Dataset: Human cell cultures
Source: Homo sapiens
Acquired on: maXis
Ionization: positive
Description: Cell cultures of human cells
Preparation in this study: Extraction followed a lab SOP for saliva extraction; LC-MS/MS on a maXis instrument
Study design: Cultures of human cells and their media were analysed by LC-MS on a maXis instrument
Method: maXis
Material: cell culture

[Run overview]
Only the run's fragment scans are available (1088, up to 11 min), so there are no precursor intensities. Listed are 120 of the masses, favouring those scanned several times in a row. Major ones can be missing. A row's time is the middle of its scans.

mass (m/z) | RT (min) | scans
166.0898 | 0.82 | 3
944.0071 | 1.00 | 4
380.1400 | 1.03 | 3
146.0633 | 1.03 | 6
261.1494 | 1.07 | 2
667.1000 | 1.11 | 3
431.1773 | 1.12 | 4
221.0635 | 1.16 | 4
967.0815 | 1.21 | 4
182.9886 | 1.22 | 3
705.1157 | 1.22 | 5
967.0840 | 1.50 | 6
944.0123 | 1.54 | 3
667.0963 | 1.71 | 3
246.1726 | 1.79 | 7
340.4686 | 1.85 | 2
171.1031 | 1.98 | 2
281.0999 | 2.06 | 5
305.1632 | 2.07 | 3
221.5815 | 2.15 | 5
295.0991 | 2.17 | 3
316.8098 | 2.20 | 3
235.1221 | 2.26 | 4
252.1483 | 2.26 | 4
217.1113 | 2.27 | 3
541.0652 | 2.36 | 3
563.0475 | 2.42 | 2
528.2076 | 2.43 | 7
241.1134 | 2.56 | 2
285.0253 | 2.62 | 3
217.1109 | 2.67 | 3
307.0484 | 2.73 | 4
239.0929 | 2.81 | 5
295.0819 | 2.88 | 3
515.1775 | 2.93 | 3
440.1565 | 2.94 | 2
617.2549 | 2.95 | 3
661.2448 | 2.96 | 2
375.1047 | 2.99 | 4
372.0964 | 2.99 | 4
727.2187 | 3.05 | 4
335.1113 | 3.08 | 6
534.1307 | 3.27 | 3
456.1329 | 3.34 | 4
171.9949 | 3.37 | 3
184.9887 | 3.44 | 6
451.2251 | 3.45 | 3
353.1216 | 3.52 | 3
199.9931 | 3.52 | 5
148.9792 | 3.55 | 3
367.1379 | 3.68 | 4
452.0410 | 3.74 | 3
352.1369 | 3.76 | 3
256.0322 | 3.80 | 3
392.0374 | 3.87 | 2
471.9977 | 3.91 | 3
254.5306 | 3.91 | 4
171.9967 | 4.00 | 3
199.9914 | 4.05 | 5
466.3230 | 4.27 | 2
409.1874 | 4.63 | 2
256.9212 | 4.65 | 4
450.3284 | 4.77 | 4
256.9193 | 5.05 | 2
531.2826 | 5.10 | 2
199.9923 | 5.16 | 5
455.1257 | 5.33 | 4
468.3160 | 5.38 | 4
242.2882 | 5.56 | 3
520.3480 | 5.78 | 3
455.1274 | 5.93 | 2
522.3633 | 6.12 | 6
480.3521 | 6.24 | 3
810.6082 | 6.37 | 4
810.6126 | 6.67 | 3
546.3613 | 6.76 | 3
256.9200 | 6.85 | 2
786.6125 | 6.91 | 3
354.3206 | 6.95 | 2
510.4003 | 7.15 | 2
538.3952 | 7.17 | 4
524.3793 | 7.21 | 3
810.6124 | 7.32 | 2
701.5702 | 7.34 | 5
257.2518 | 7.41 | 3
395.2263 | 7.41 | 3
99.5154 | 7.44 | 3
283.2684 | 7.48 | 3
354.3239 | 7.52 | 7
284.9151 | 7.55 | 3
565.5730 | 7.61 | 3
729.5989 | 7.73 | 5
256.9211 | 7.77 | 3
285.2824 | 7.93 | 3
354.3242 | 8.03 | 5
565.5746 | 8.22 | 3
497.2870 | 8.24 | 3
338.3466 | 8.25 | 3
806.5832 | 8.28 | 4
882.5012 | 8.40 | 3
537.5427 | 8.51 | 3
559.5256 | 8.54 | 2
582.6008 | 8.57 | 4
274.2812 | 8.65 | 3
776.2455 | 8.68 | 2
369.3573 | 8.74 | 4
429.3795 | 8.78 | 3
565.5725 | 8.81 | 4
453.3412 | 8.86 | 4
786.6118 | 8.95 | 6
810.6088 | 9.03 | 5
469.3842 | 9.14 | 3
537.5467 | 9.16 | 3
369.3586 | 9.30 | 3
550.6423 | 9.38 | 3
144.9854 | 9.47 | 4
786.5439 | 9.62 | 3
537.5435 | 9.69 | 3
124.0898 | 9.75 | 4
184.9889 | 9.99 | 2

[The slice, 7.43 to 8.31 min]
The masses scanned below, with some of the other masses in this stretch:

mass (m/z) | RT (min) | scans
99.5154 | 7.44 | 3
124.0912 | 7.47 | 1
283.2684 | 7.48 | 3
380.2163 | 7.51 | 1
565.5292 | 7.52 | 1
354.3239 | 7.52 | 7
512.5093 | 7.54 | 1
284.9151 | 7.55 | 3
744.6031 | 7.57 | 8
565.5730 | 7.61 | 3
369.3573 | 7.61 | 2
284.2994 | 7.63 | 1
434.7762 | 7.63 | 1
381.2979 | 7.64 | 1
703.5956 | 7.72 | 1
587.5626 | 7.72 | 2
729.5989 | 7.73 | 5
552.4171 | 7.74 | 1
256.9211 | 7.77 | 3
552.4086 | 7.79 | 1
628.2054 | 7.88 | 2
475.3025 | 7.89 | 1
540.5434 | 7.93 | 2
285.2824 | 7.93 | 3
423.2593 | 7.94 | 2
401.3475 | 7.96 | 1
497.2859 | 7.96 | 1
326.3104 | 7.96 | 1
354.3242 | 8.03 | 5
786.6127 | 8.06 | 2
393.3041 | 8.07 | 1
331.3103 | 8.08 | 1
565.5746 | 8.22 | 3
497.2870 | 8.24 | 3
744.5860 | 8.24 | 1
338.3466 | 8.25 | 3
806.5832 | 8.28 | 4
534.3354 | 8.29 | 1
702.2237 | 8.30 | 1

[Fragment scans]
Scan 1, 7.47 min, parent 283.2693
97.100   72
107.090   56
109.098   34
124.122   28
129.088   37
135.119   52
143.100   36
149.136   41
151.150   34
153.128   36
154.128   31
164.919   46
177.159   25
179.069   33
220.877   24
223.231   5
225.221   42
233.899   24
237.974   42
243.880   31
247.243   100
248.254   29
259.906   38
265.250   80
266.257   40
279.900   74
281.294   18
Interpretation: Unknown.

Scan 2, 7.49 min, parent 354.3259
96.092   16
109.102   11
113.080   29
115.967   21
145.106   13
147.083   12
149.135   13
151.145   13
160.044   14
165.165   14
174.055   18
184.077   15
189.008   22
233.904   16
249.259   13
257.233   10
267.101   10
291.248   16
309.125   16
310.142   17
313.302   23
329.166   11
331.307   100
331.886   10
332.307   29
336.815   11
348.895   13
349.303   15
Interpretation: Small ions: 149.135 C11H17+.

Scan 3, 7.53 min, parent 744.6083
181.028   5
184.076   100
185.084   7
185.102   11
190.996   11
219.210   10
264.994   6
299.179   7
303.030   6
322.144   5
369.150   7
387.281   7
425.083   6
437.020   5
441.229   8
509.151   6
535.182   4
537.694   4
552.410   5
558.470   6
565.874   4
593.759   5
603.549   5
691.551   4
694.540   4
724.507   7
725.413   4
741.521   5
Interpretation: Tentatively the lipid SM 36:3;O2 (C41H79N2O6P, [M+NH4]+). A better scan would help confirm this.
Peak formulas, by exact mass: m/z 219.210 C16H27+; m/z 552.410 C27H59N3O6P+

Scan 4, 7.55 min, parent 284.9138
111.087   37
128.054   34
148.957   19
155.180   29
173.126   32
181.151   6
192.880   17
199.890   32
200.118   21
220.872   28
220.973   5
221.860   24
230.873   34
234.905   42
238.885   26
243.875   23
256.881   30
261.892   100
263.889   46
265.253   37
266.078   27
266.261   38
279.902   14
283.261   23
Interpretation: Losses from the precursor: C2H4 to 256.881.

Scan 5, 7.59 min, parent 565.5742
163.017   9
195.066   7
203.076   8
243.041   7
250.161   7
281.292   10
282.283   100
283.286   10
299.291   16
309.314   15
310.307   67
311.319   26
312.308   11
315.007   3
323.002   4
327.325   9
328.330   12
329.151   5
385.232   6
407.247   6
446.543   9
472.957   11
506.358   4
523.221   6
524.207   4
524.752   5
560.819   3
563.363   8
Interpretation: Tentatively N-[2-(hexadecanoylamino)ethyl]octadecanamide, CCCCCCCCCCCCCCCCCC(=O)NCCNC(=O)CCCCCCCCCCCCCCC or a related isomer (C36H72N2O2, [M+H]+). A better scan would help confirm this.
Peak formulas, by exact mass: m/z 282.283 C18H36NO+; m/z 309.314 C21H41O+; m/z 327.325 C21H43O2+

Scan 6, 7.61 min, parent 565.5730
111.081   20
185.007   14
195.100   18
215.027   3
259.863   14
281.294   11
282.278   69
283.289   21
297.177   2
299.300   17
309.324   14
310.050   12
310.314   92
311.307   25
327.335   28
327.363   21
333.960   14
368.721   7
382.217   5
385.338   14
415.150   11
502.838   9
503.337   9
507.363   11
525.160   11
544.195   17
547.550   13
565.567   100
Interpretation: Tentatively N-[2-(hexadecanoylamino)ethyl]octadecanamide, CCCCCCCCCCCCCCCCCC(=O)NCCNC(=O)CCCCCCCCCCCCCCC or a related isomer (C36H72N2O2, [M+H]+). A better scan would help confirm this.
Peak formulas, by exact mass: m/z 111.081 C7H11O+; m/z 281.294 C18H37N2+; m/z 282.278 C18H36NO+; m/z 310.314 C20H40NO+; m/z 311.307 C19H39N2O+; m/z 327.335 C20H43N2O+; m/z 327.363 C22H47O+; m/z 565.567 C36H73N2O2+ (precursor)

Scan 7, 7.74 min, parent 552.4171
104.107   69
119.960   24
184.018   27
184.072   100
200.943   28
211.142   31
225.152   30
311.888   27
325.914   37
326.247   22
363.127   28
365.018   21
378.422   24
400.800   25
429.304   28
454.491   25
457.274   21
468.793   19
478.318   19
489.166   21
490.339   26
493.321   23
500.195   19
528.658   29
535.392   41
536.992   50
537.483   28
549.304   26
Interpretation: Losses from the precursor: NH3 to 535.392. Small ions: 104.107 C5H14NO+.

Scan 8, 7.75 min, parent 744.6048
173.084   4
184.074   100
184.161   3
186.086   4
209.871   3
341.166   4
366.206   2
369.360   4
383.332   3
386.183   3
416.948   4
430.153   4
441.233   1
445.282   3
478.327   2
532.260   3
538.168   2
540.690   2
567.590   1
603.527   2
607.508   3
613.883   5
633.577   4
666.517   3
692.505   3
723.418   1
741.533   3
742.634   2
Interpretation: Ion formula probably C41H83N3O6P+.
Peak formulas, by exact mass: m/z 186.086 C7H12N3O3+

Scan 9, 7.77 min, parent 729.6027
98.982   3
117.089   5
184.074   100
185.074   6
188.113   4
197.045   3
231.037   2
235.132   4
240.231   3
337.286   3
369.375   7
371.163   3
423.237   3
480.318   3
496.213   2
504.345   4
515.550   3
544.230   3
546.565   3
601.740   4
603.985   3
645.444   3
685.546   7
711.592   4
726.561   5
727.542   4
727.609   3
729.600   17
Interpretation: Tentatively the lipid SM 36:2;O2 (C41H81N2O6P, [M+H]+). A better scan would help confirm this.
Peak formulas, by exact mass: m/z 184.074 C5H15NO4P+; m/z 369.375 C24H49O2+; m/z 504.345 C26H51NO6P+; m/z 729.600 C41H82N2O6P+ (precursor)

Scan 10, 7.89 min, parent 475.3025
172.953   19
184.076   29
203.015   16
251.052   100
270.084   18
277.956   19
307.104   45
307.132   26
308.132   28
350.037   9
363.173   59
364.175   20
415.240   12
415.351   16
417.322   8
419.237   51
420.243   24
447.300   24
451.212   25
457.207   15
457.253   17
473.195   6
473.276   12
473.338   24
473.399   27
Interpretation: Composition C28H44O4P+; not identified further. A better scan would help confirm this. Some main peaks are unassigned, so the spectrum may be mixed.

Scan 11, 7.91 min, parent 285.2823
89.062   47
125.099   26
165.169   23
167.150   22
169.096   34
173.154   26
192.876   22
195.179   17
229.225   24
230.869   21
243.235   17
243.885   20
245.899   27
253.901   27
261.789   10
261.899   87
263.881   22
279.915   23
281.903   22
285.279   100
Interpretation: Losses from the precursor: C3H6 to 243.235. Small ions: 89.062 C4H9O2+.

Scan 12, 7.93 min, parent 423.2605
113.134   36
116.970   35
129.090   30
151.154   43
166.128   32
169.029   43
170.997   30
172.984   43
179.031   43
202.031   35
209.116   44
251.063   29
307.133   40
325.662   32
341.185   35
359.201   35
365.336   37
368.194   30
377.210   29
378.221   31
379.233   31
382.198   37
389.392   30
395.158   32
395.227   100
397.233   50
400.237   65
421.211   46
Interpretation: Losses from the precursor: C2H4 to 395.227. Small ions: 113.134 C8H17+.

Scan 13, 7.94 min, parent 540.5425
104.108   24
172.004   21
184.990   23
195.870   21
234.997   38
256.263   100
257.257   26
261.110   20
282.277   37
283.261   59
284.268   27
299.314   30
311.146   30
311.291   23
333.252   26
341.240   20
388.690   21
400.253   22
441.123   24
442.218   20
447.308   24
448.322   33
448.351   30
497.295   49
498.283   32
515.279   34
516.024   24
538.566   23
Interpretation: Ion formula probably C34H70NO3+. This spectrum alone may not be enough to confirm it.

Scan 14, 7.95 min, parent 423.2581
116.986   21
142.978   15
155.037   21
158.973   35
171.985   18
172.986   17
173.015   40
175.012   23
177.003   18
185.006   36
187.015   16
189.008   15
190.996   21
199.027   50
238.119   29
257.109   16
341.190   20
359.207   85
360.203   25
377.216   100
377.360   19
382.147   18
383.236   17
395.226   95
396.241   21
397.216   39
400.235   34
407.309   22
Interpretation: Losses from the precursor: C2H4 to 395.226, C2H6O to 377.216.

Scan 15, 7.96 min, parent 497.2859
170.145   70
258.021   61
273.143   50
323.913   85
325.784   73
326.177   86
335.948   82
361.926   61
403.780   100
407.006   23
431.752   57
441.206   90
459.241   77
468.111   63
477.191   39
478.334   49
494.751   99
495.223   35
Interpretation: Ion formula probably C28H43NaO4P+. Another ion of the same compound would help confirm this.

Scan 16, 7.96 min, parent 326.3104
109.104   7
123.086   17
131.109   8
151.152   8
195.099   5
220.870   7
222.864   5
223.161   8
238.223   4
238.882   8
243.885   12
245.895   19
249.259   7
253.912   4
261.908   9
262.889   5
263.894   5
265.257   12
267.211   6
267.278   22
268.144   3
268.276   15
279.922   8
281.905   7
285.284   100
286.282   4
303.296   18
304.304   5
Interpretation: Ion formula probably C20H40NO2+. A better scan would help confirm this. Some main peaks are unassigned, so the spectrum may be mixed.

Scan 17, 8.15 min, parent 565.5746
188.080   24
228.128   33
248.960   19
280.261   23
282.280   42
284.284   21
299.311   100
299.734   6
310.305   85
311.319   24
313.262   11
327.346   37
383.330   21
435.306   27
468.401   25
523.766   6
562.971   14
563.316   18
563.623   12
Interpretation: Composition C36H73N2O2+; not identified further. A better scan would help confirm this. Some main peaks are unassigned, so the spectrum may be mixed.

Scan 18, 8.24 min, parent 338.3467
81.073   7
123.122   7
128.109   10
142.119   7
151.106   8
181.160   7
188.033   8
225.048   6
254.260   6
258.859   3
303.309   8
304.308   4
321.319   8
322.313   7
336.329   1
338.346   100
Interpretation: Ion formula probably C22H44NO+. A better scan would help confirm this.

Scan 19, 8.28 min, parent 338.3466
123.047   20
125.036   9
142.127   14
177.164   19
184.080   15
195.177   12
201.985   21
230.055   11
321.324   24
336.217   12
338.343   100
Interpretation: Ion formula probably C22H44NO+. A better scan would help confirm this.

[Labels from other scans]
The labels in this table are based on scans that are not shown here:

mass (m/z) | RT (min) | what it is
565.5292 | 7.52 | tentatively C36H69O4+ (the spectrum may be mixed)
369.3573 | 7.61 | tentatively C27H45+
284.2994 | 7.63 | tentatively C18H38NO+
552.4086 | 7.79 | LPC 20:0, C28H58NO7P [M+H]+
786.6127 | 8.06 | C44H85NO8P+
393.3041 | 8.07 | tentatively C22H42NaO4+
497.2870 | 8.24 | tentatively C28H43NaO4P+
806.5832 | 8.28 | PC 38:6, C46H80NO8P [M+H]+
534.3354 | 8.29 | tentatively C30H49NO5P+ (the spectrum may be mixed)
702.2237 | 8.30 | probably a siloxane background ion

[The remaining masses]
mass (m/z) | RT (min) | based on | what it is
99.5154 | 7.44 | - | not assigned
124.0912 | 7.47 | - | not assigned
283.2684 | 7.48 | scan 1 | not assigned
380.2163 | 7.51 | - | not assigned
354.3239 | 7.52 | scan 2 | not assigned
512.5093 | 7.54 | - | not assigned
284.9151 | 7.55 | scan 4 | not assigned
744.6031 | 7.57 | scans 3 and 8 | tentatively SM 36:3;O2, C41H79N2O6P [M+NH4]+
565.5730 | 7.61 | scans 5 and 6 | tentatively N-[2-(hexadecanoylamino)ethyl]octadecanamide or an isomer, C36H72N2O2 [M+H]+, usually a lab contaminant
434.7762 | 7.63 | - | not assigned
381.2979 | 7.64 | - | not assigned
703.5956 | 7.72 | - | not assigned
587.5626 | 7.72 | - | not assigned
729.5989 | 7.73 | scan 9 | tentatively SM 36:2;O2, C41H81N2O6P [M+H]+
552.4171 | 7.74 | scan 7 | not assigned
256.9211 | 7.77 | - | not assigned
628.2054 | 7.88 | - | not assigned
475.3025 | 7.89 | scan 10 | probably C28H44O4P+ (the spectrum may be mixed)
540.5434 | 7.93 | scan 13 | tentatively C34H70NO3+
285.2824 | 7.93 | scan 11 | not assigned
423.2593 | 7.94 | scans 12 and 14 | not assigned
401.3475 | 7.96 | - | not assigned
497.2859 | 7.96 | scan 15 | tentatively C28H43NaO4P+
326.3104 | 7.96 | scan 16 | tentatively C20H40NO2+ (the spectrum may be mixed)
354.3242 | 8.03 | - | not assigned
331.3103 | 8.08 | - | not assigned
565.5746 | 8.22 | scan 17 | probably C36H73N2O2+ (the spectrum may be mixed)
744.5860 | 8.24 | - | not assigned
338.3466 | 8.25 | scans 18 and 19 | tentatively C22H44NO+